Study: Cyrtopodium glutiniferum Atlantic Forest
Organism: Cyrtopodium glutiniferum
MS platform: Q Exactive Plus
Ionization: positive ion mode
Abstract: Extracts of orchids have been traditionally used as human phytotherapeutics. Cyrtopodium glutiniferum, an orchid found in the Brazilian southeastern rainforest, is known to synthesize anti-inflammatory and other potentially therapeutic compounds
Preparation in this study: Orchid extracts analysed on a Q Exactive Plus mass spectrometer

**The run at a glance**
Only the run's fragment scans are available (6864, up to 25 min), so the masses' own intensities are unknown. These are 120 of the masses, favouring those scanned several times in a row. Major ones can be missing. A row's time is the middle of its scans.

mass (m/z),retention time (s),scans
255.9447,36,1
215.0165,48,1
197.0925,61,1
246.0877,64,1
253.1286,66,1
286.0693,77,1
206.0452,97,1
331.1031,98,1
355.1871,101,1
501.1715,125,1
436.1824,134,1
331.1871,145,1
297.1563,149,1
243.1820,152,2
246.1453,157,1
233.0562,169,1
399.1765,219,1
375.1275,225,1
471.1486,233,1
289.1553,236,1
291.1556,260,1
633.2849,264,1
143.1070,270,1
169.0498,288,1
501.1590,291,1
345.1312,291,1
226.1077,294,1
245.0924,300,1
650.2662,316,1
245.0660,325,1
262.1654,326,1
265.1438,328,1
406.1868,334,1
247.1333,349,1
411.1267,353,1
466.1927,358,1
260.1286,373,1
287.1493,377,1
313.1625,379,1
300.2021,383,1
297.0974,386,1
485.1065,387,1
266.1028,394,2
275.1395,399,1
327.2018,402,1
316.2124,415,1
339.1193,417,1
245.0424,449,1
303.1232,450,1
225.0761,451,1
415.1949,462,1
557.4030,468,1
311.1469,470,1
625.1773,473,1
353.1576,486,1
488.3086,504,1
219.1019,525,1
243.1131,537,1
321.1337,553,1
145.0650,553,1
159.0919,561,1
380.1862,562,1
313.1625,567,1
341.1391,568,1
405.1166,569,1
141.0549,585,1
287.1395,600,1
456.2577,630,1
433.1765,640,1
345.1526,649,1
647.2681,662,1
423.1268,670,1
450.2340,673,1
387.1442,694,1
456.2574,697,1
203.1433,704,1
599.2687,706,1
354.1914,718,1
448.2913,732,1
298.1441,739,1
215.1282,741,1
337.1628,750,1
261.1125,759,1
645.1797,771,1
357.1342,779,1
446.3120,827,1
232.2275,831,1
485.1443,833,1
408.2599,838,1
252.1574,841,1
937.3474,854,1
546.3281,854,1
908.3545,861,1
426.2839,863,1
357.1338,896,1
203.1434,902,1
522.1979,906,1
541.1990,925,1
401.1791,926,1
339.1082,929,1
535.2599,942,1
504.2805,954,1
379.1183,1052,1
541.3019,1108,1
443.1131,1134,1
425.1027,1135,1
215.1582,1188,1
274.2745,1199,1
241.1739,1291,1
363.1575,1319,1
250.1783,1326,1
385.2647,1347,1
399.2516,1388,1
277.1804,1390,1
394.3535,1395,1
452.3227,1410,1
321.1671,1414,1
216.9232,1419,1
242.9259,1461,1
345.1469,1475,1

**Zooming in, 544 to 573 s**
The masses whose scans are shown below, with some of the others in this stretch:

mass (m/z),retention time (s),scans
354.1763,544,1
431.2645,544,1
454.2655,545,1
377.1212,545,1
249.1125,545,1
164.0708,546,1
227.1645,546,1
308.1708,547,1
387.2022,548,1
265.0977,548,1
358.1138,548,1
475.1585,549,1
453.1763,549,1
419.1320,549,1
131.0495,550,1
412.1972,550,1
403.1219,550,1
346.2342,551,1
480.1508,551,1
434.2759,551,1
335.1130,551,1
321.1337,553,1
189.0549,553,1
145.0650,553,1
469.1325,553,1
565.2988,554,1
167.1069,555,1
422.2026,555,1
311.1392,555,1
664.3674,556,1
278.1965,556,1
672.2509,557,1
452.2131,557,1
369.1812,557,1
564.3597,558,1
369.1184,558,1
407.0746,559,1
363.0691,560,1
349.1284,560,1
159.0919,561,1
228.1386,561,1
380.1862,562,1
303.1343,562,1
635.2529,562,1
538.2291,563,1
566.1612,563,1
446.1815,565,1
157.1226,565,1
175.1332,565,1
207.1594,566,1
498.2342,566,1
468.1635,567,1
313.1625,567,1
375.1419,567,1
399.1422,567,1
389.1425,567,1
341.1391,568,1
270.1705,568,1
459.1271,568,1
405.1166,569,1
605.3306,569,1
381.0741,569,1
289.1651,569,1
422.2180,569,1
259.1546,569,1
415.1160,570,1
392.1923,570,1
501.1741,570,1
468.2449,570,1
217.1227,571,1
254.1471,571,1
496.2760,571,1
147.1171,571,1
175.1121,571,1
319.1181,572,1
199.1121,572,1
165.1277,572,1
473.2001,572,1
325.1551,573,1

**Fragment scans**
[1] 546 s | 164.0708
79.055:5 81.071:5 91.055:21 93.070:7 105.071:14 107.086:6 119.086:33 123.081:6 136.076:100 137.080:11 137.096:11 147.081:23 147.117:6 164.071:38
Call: Composition C9H10NO2+; not identified further.
Candidates for C9H11NO3 [M+H-H2O]+, with the chance of each:
  Tyrosine, NC(Cc1ccc(O)cc1)C(=O)O, p=15%
  2-(2-imino-6-oxocyclohexylidene)propanoic acid, CC(C(=O)O)=C1C(=N)CCCC1=O, p=5%
  CC(=O)c1c(CO)cnc(C)c1O, p=4%
  3-Hydroxyphenylalanine, NC(Cc1cccc(O)c1)C(=O)O, p=3%
  not listed, p=73%
Peak assignments:
  m/z 164.071 C9H10NO2+ precursor
  m/z 136.076 C8H10NO+ (CO lost)
  m/z 105.071 C8H9+ (CHNO2 lost)
  m/z 93.070 C7H9+ (C2HNO2 lost)
  m/z 91.055 C7H7+ (C2H3NO2 lost)
  m/z 81.071 C6H9+ (C3HNO2 lost)
  m/z 79.055 C6H7+ (C3H3NO2 lost)

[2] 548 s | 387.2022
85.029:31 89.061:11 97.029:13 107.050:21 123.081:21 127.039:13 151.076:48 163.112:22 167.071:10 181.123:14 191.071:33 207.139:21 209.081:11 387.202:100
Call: C19H31O8+; most likely C19H30O8 as [M+H]+. No structure assigned.
Peak assignments:
  m/z 387.202 C19H31O8+ precursor
  m/z 209.081 C11H13O4+
  m/z 207.139 C13H19O2+
  m/z 191.071 C11H11O3+
  m/z 181.123 C11H17O2+
  m/z 167.071 C9H11O3+
  m/z 163.112 C11H15O+
  m/z 151.076 C9H11O2+
  m/z 127.039 C6H7O3+
  m/z 123.081 C8H11O+
  m/z 107.050 C7H7O+
  m/z 97.029 C5H5O2+
  m/z 89.061 C4H9O2+
  m/z 85.029 C4H5O2+

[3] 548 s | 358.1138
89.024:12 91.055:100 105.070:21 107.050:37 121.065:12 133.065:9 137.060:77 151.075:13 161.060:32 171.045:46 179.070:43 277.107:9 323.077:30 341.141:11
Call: C15H20NO9+; most likely C15H16O9 as [M+NH4]+. No structure assigned.
Peak assignments:
  m/z 323.077 C15H15O8+ (H2O + NH3 lost)
  m/z 179.070 C10H11O3+
  m/z 171.045 C11H7O2+
  m/z 161.060 C10H9O2+
  m/z 151.075 C9H11O2+
  m/z 137.060 C8H9O2+
  m/z 133.065 C9H9O+
  m/z 121.065 C8H9O+
  m/z 107.050 C7H7O+
  m/z 105.070 C8H9+
  m/z 91.055 C7H7+
  m/z 89.024 C3H5O3+

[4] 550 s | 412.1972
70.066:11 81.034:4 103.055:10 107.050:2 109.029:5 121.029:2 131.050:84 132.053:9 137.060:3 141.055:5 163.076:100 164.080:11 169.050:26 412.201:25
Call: Best ion formula, uncertain: C20H30NO8+.
Peak assignments:
  m/z 412.201 C20H30NO8+ precursor
  m/z 169.050 C8H9O4+
  m/z 163.076 C10H11O2+
  m/z 141.055 C7H9O3+
  m/z 131.050 C9H7O+
  m/z 109.029 C6H5O2+
  m/z 103.055 C8H7+

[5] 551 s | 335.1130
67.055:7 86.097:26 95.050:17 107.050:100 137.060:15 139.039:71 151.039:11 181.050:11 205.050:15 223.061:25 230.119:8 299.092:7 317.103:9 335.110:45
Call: Small ions: 151.039 C8H7O3+, 139.039 C7H7O3+, 107.050 C7H7O+, 95.050 C6H7O+, 86.097 C5H12N+.

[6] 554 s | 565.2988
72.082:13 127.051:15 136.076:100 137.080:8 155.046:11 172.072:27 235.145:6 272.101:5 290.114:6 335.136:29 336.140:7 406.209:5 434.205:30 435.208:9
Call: C26H41N6O8+; most likely C26H40N6O8 as [M+H]+. No structure assigned.
Peak assignments:
  m/z 434.205 C20H28N5O6+
  m/z 335.136 C15H19N4O5+
  m/z 290.114 C14H16N3O4+
  m/z 272.101 C9H14N5O5+
  m/z 235.145 C13H19N2O2+
  m/z 172.072 C6H10N3O3+
  m/z 155.046 C6H7N2O3+
  m/z 136.076 C8H10NO+
  m/z 127.051 C5H7N2O2+
  m/z 72.082 C4H10N+

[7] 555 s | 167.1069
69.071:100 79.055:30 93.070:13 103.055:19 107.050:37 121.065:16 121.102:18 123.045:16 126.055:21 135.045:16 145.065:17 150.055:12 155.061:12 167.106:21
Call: Composition C10H15O2+; not identified further.
Peak assignments:
  m/z 167.106 C10H15O2+ precursor
  m/z 123.045 C7H7O2+ (C3H8 lost)
  m/z 121.102 C9H13+ (CH2O2 lost)
  m/z 121.065 C8H9O+ (C2H6O lost)
  m/z 107.050 C7H7O+ (C3H8O lost)
  m/z 103.055 C8H7+
  m/z 93.070 C7H9+ (C3H6O2 lost)
  m/z 79.055 C6H7+ (C4H8O2 lost)
  m/z 69.071 C5H9+ (C5H6O2 lost)

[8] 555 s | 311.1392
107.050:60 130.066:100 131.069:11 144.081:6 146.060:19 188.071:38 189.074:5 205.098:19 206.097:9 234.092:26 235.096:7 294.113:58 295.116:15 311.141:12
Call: Composition C18H19N2O3+; not identified further.
Peak assignments:
  m/z 311.141 C18H19N2O3+ precursor
  m/z 294.113 C18H16NO3+ (NH3 lost)
  m/z 234.092 C16H12NO+ (C2H7NO2 lost)
  m/z 206.097 C15H12N+
  m/z 205.098 C11H13N2O2+
  m/z 188.071 C11H10NO2+
  m/z 146.060 C9H8NO+
  m/z 144.081 C10H10N+
  m/z 130.066 C9H8N+
  m/z 107.050 C7H7O+

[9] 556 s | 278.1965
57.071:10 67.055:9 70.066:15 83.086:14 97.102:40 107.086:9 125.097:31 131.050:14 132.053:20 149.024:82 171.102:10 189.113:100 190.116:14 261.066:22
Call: C13H28NO5+; most likely C13H24O5 as [M+NH4]+. No structure assigned.
Candidates for C13H24O5 [M+NH4]+, with the chance of each:
  9-(4-hydroxybutoxy)-9-oxononanoic acid, O=C(O)CCCCCCCC(=O)OCCCCO, p=17%
  9-(2-hydroxybutoxy)-9-oxononanoic acid, CCC(O)COC(=O)CCCCCCCC(=O)O, p=12%
  not listed, p=71%
Peak assignments:
  m/z 189.113 C9H17O4+ (C4H11NO lost)
  m/z 131.050 C9H7O+
  m/z 125.097 C8H13O+
  m/z 107.086 C8H11+
  m/z 97.102 C7H13+
  m/z 83.086 C6H11+
  m/z 67.055 C5H7+
  m/z 57.071 C4H9+

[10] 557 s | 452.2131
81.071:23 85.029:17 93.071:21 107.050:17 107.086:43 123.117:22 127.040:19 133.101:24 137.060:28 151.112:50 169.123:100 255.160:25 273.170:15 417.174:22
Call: C19H34NO11+; most likely C19H30O11 as [M+NH4]+. No structure assigned.
Peak assignments:
  m/z 255.160 C14H23O4+
  m/z 169.123 C10H17O2+
  m/z 151.112 C10H15O+
  m/z 137.060 C8H9O2+
  m/z 133.101 C10H13+
  m/z 127.040 C6H7O3+
  m/z 123.117 C9H15+
  m/z 107.086 C8H11+
  m/z 107.050 C7H7O+
  m/z 93.071 C7H9+
  m/z 85.029 C4H5O2+
  m/z 81.071 C6H9+

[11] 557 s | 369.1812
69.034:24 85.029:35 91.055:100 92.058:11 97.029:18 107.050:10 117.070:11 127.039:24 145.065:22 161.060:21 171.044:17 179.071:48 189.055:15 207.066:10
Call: C21H25N2O4+; most likely C21H24N2O4 as [M+H]+. No structure assigned. Class: Carboxylic acids and derivatives.
Peak assignments:
  m/z 207.066 C11H11O4+
  m/z 189.055 C11H9O3+
  m/z 179.071 C10H11O3+
  m/z 171.044 C11H7O2+
  m/z 161.060 C10H9O2+
  m/z 145.065 C10H9O+
  m/z 127.039 C6H7O3+
  m/z 117.070 C9H9+
  m/z 107.050 C7H7O+
  m/z 97.029 C5H5O2+
  m/z 91.055 C7H7+
  m/z 85.029 C4H5O2+
  m/z 69.034 C4H5O+

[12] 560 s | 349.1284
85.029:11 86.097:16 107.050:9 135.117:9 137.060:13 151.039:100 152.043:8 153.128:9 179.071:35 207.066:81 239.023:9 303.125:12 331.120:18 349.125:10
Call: Best formula C18H20O7 as [M+H]+; not identified further.
Peak assignments:
  m/z 331.120 C18H19O6+ (H2O lost)
  m/z 303.125 C17H19O5+ (CH2O2 lost)
  m/z 207.066 C11H11O4+
  m/z 179.071 C10H11O3+
  m/z 153.128 C10H17O+
  m/z 151.039 C8H7O3+
  m/z 137.060 C8H9O2+
  m/z 135.117 C10H15+
  m/z 107.050 C7H7O+
  m/z 85.029 C4H5O2+

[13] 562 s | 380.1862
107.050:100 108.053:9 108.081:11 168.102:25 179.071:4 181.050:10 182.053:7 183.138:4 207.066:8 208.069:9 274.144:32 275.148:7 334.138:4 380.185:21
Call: Composition C23H26NO4+; not identified further.
Peak assignments:
  m/z 380.185 C23H26NO4+ precursor
  m/z 274.144 C16H20NO3+
  m/z 207.066 C11H11O4+
  m/z 183.138 C11H19O2+
  m/z 181.050 C9H9O4+
  m/z 168.102 C9H14NO2+
  m/z 108.081 C7H10N+
  m/z 107.050 C7H7O+

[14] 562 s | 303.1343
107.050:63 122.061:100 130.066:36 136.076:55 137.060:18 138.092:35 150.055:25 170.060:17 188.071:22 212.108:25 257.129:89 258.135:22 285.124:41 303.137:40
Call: C16H19N2O4+; most likely C16H18N2O4 as [M+H]+. No structure assigned.
Peak assignments:
  m/z 303.137 C16H19N2O4+ precursor
  m/z 285.124 C16H17N2O3+ (H2O lost)
  m/z 257.129 C15H17N2O2+ (CH2O2 lost)
  m/z 212.108 C14H14NO+ (C2H5NO3 lost)
  m/z 188.071 C11H10NO2+
  m/z 170.060 C11H8NO+
  m/z 150.055 C8H8NO2+
  m/z 138.092 C8H12NO+
  m/z 137.060 C8H9O2+
  m/z 136.076 C8H10NO+
  m/z 130.066 C9H8N+
  m/z 122.061 C7H8NO+
  m/z 107.050 C7H7O+

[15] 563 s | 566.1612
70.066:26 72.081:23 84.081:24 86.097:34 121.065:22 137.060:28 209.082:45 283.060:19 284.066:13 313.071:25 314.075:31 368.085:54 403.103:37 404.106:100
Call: Tentative formulas, best first: C23H33N3NaO8S2+, score 0.11. Small ions: 121.065 C8H9O+, 86.097 C5H12N+, 84.081 C5H10N+, 72.081 C4H10N+, 70.066 C4H8N+.

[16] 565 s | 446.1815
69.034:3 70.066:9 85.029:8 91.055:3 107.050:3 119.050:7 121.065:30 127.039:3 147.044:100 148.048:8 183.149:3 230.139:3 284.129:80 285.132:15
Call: Tentatively O=C(C=Cc1ccc(OC2OC(CO)C(O)C(O)C2O)cc1)NCCc1ccc(O)cc1 or a related isomer (C23H27NO8, [M+H]+). Class: Organooxygen compounds.
Peak assignments:
  m/z 284.129 C17H18NO3+
  m/z 147.044 C9H7O2+
  m/z 121.065 C8H9O+
  m/z 119.050 C8H7O+
  m/z 85.029 C4H5O2+
  m/z 70.066 C4H8N+

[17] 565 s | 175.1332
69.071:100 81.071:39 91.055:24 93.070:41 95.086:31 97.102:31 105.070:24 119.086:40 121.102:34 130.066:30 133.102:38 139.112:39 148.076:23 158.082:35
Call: C9H19O3+; most likely C9H18O3 as [M+H]+. No structure assigned.
Peak assignments:
  m/z 139.112 C9H15O+ (2 H2O lost)
  m/z 121.102 C9H13+ (3 H2O lost)
  m/z 105.070 C8H9+
  m/z 97.102 C7H13+ (C2H6O3 lost)
  m/z 95.086 C7H11+
  m/z 93.070 C7H9+
  m/z 91.055 C7H7+
  m/z 81.071 C6H9+
  m/z 69.071 C5H9+

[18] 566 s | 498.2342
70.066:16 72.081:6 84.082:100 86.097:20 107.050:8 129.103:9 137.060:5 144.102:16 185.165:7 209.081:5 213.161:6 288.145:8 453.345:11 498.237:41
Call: Small ions: 144.102 C7H14NO2+, 129.103 C6H13N2O+, 107.050 C7H7O+, 86.097 C5H12N+, 84.082 C5H10N+, 72.081 C4H10N+.

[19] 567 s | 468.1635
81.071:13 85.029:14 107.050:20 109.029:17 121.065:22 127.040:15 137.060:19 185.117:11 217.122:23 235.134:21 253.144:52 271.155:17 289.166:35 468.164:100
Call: Elutes with scan 16, and the two masses fit one molecule, C23H27NO8, as [M+H]+ there and [M+Na]+ here. That would make the ion C23H27NNaO8+.
Peak assignments:
  m/z 468.164 C23H27NNaO8+ precursor
  m/z 271.155 C14H23O5+
  m/z 253.144 C14H21O4+
  m/z 235.134 C14H19O3+
  m/z 185.117 C10H17O3+
  m/z 137.060 C8H9O2+
  m/z 127.040 C6H7O3+
  m/z 121.065 C8H9O+
  m/z 109.029 C6H5O2+
  m/z 107.050 C7H7O+
  m/z 85.029 C4H5O2+
  m/z 81.071 C6H9+

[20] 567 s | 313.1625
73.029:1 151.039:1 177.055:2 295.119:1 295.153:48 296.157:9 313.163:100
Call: Best ion formula, uncertain: C14H26NaO6+.
Peak assignments:
  m/z 313.163 C14H26NaO6+ precursor
  m/z 295.153 C14H24NaO5+ (H2O lost)

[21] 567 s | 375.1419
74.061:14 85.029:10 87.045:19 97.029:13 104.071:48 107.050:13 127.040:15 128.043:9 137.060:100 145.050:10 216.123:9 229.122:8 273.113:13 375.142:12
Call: Small ions: 145.050 C6H9O4+, 127.040 C6H7O3+, 107.050 C7H7O+, 104.071 C4H10NO2+, 97.029 C5H5O2+, 87.045 C4H7O2+, 85.029 C4H5O2+, 74.061 C3H8NO+.

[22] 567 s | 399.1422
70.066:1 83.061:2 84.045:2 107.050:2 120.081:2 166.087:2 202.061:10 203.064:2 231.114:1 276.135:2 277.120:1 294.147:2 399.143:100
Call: Small ions: 120.081 C8H10N+, 107.050 C7H7O+, 84.045 C4H6NO+, 83.061 C4H7N2+, 70.066 C4H8N+.

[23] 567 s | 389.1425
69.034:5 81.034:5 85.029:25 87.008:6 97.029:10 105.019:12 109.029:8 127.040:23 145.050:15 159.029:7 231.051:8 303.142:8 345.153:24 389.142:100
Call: Best ion formula, uncertain: C15H26NaO10+.
Peak assignments:
  m/z 389.142 C15H26NaO10+ precursor
  m/z 345.153 C14H26NaO8+ (CO2 lost)
  m/z 303.142 C12H24NaO7+ (C3H2O3 lost)
  m/z 231.051 C9H11O7+
  m/z 159.029 C6H7O5+
  m/z 145.050 C6H9O4+
  m/z 127.040 C6H7O3+
  m/z 109.029 C6H5O2+
  m/z 105.019 C3H5O4+
  m/z 97.029 C5H5O2+
  m/z 87.008 C3H3O3+
  m/z 85.029 C4H5O2+
  m/z 81.034 C5H5O+
  m/z 69.034 C4H5O+

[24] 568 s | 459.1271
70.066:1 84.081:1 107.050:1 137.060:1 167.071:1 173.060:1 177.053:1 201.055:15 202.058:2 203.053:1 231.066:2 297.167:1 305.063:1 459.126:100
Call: Best ion formula, uncertain: C21H24NaO10+.
Peak assignments:
  m/z 459.126 C21H24NaO10+ precursor
  m/z 231.066 C13H11O4+
  m/z 203.053 C6H12NaO6+
  m/z 201.055 C12H9O3+
  m/z 177.053 C8H10NaO3+
  m/z 173.060 C11H9O2+
  m/z 167.071 C9H11O3+
  m/z 137.060 C8H9O2+
  m/z 107.050 C7H7O+

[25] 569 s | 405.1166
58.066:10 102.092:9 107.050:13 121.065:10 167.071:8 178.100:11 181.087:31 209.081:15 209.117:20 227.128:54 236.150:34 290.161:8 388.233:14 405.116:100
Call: C15H26KO10+; most likely C15H26O10 as [M+K]+. No structure assigned. Class: Organooxygen compounds. Another ion of the same compound would help confirm this.
Peak assignments:
  m/z 405.116 C15H26KO10+ precursor
  m/z 227.128 C12H19O4+
  m/z 209.117 C12H17O3+
  m/z 209.081 C11H13O4+
  m/z 181.087 C10H13O3+
  m/z 178.100 C11H14O2+•
  m/z 167.071 C9H11O3+
  m/z 121.065 C8H9O+
  m/z 107.050 C7H7O+

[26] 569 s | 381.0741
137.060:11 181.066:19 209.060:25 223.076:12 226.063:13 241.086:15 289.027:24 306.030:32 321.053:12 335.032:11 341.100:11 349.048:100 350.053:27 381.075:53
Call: Mass differences fit CH4O to 349.048. Small ions: 137.060 C8H9O2+.

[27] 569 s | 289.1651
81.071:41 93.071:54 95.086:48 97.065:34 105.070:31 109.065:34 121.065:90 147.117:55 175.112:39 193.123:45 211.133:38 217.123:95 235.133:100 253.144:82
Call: Composition C14H25O6+; not identified further.
Peak assignments:
  m/z 253.144 C14H21O4+ (2 H2O lost)
  m/z 235.133 C14H19O3+ (3 H2O lost)
  m/z 217.123 C14H17O2+
  m/z 211.133 C12H19O3+ (C2H6O3 lost)
  m/z 193.123 C12H17O2+
  m/z 175.112 C12H15O+
  m/z 147.117 C11H15+
  m/z 121.065 C8H9O+
  m/z 109.065 C7H9O+
  m/z 105.070 C8H9+
  m/z 97.065 C6H9O+
  m/z 95.086 C7H11+
  m/z 93.071 C7H9+
  m/z 81.071 C6H9+

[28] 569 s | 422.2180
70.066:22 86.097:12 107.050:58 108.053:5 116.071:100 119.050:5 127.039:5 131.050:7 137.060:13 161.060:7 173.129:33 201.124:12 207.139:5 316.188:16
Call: Best ion formula, uncertain: C22H32NO7+. A better scan would help confirm this.
Peak assignments:
  m/z 207.139 C13H19O2+
  m/z 161.060 C10H9O2+
  m/z 137.060 C8H9O2+
  m/z 131.050 C9H7O+
  m/z 127.039 C6H7O3+
  m/z 119.050 C8H7O+
  m/z 107.050 C7H7O+

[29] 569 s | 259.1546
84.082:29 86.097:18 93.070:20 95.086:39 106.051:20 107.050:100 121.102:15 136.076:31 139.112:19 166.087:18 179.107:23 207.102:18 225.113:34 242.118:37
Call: Small ions: 139.112 C9H15O+, 136.076 C8H10NO+, 121.102 C9H13+, 95.086 C7H11+, 93.070 C7H9+, 86.097 C5H12N+, 84.082 C5H10N+.

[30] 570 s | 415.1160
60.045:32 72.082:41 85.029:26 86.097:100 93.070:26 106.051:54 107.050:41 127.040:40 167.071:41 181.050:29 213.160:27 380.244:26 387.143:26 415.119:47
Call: Small ions: 167.071 C9H11O3+, 127.040 C6H7O3+, 107.050 C7H7O+, 106.051 C3H8NO3+, 93.070 C7H9+, 86.097 C5H12N+, 85.029 C4H5O2+, 72.082 C4H10N+.

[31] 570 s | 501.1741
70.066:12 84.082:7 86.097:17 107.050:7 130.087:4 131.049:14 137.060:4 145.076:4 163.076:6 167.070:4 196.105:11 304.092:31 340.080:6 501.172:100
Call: Small ions: 130.087 C6H12NO2+, 107.050 C7H7O+, 86.097 C5H12N+, 84.082 C5H10N+.

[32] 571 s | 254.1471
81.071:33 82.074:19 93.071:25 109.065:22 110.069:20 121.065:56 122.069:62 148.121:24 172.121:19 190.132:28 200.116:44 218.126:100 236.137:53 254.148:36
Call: Best ion formula, uncertain: C14H21O4+. The selected precursor is its M+1 isotope peak.

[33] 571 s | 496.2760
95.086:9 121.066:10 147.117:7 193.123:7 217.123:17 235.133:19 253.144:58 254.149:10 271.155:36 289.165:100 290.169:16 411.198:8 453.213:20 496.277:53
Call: C22H42NO11+; most likely C22H38O11 as [M+NH4]+. No structure assigned.
Peak assignments:
  m/z 496.277 C22H42NO11+ precursor
  m/z 289.165 C14H25O6+
  m/z 271.155 C14H23O5+
  m/z 253.144 C14H21O4+
  m/z 235.133 C14H19O3+
  m/z 217.123 C14H17O2+
  m/z 193.123 C12H17O2+
  m/z 147.117 C11H15+
  m/z 121.066 C8H9O+
  m/z 95.086 C7H11+

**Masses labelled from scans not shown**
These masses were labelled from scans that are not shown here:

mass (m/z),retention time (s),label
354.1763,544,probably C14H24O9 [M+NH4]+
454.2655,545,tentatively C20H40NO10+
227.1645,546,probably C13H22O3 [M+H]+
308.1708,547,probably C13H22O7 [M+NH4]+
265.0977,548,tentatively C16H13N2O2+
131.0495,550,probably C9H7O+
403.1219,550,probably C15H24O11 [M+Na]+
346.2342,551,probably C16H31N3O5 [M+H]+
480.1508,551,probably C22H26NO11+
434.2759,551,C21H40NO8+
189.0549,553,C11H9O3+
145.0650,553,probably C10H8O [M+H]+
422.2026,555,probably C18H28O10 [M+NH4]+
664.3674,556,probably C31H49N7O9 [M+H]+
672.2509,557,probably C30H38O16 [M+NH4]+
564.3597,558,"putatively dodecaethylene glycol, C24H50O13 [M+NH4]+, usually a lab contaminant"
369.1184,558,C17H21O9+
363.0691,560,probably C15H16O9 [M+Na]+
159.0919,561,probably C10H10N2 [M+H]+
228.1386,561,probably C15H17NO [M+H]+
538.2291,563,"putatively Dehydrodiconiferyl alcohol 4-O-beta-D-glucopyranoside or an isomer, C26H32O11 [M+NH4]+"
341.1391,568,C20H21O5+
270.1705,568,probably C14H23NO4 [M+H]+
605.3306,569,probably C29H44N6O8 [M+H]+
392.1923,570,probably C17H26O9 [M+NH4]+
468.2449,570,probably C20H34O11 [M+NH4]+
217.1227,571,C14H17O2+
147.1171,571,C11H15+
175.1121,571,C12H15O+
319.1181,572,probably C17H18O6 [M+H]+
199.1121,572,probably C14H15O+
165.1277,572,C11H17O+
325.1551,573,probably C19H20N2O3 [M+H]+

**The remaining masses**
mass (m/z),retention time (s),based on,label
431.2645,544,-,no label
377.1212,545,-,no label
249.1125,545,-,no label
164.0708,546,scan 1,C9H10NO2+
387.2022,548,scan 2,probably C19H30O8 [M+H]+
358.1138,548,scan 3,probably C15H16O9 [M+NH4]+
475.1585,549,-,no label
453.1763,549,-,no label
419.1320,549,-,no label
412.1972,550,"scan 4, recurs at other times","tentatively C20H30NO8+ (perhaps background, or a peak's tail)"
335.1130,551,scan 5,no label
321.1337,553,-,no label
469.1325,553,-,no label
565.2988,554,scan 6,probably C26H40N6O8 [M+H]+
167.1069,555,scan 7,C10H15O2+
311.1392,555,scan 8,C18H19N2O3+
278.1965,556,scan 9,probably C13H24O5 [M+NH4]+
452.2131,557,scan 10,probably C19H30O11 [M+NH4]+
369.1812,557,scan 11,probably C21H24N2O4 [M+H]+
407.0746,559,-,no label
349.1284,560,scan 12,probably C18H20O7 [M+H]+
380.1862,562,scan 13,C23H26NO4+
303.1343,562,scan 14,probably C16H18N2O4 [M+H]+
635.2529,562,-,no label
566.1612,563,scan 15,no label
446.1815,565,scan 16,"tentatively O=C(C=Cc1ccc(OC2OC(CO)C(O)C(O)C2O)cc1)NCCc1ccc(O)cc1 or an isomer, C23H27NO8 [M+H]+"
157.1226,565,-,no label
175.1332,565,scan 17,probably C9H18O3 [M+H]+
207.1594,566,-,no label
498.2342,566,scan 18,no label
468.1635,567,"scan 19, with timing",probably [M+Na]+ of the molecule that gives 446.1815 (C23H27NO8)
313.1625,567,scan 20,tentatively C14H26NaO6+
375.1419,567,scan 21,no label
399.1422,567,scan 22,no label
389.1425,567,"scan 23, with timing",probably [M+Na]+ of the molecule that gives 405.1166 (C15H26O10)
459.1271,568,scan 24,tentatively C21H24NaO10+
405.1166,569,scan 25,probably C15H26O10 [M+K]+
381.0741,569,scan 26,no label
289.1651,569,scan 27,C14H25O6+
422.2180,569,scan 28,tentatively C22H32NO7+
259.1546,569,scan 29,no label
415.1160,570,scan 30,no label
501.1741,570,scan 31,no label
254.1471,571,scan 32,perhaps an isotope peak of C14H21O4+
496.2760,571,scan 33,probably C22H38O11 [M+NH4]+
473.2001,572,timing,probably [M+Na]+ of the molecule that gives 468.2449 (C20H34O11)

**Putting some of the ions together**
- At 565 s, 2 masses probably come from one molecule, tentatively O=C(C=Cc1ccc(OC2OC(CO)C(O)C(O)C2O)cc1)NCCc1ccc(O)cc1 or an isomer (C23H27NO8): 446.1815 [M+H]+ and 468.1635 [M+Na]+.
- At 569 s, 2 masses probably come from one molecule, C15H26O10: 405.1166 [M+K]+ and 389.1425 [M+Na]+.
- At 570 s, 2 masses probably come from one molecule, C20H34O11: 468.2449 [M+NH4]+ and 473.2001 [M+Na]+.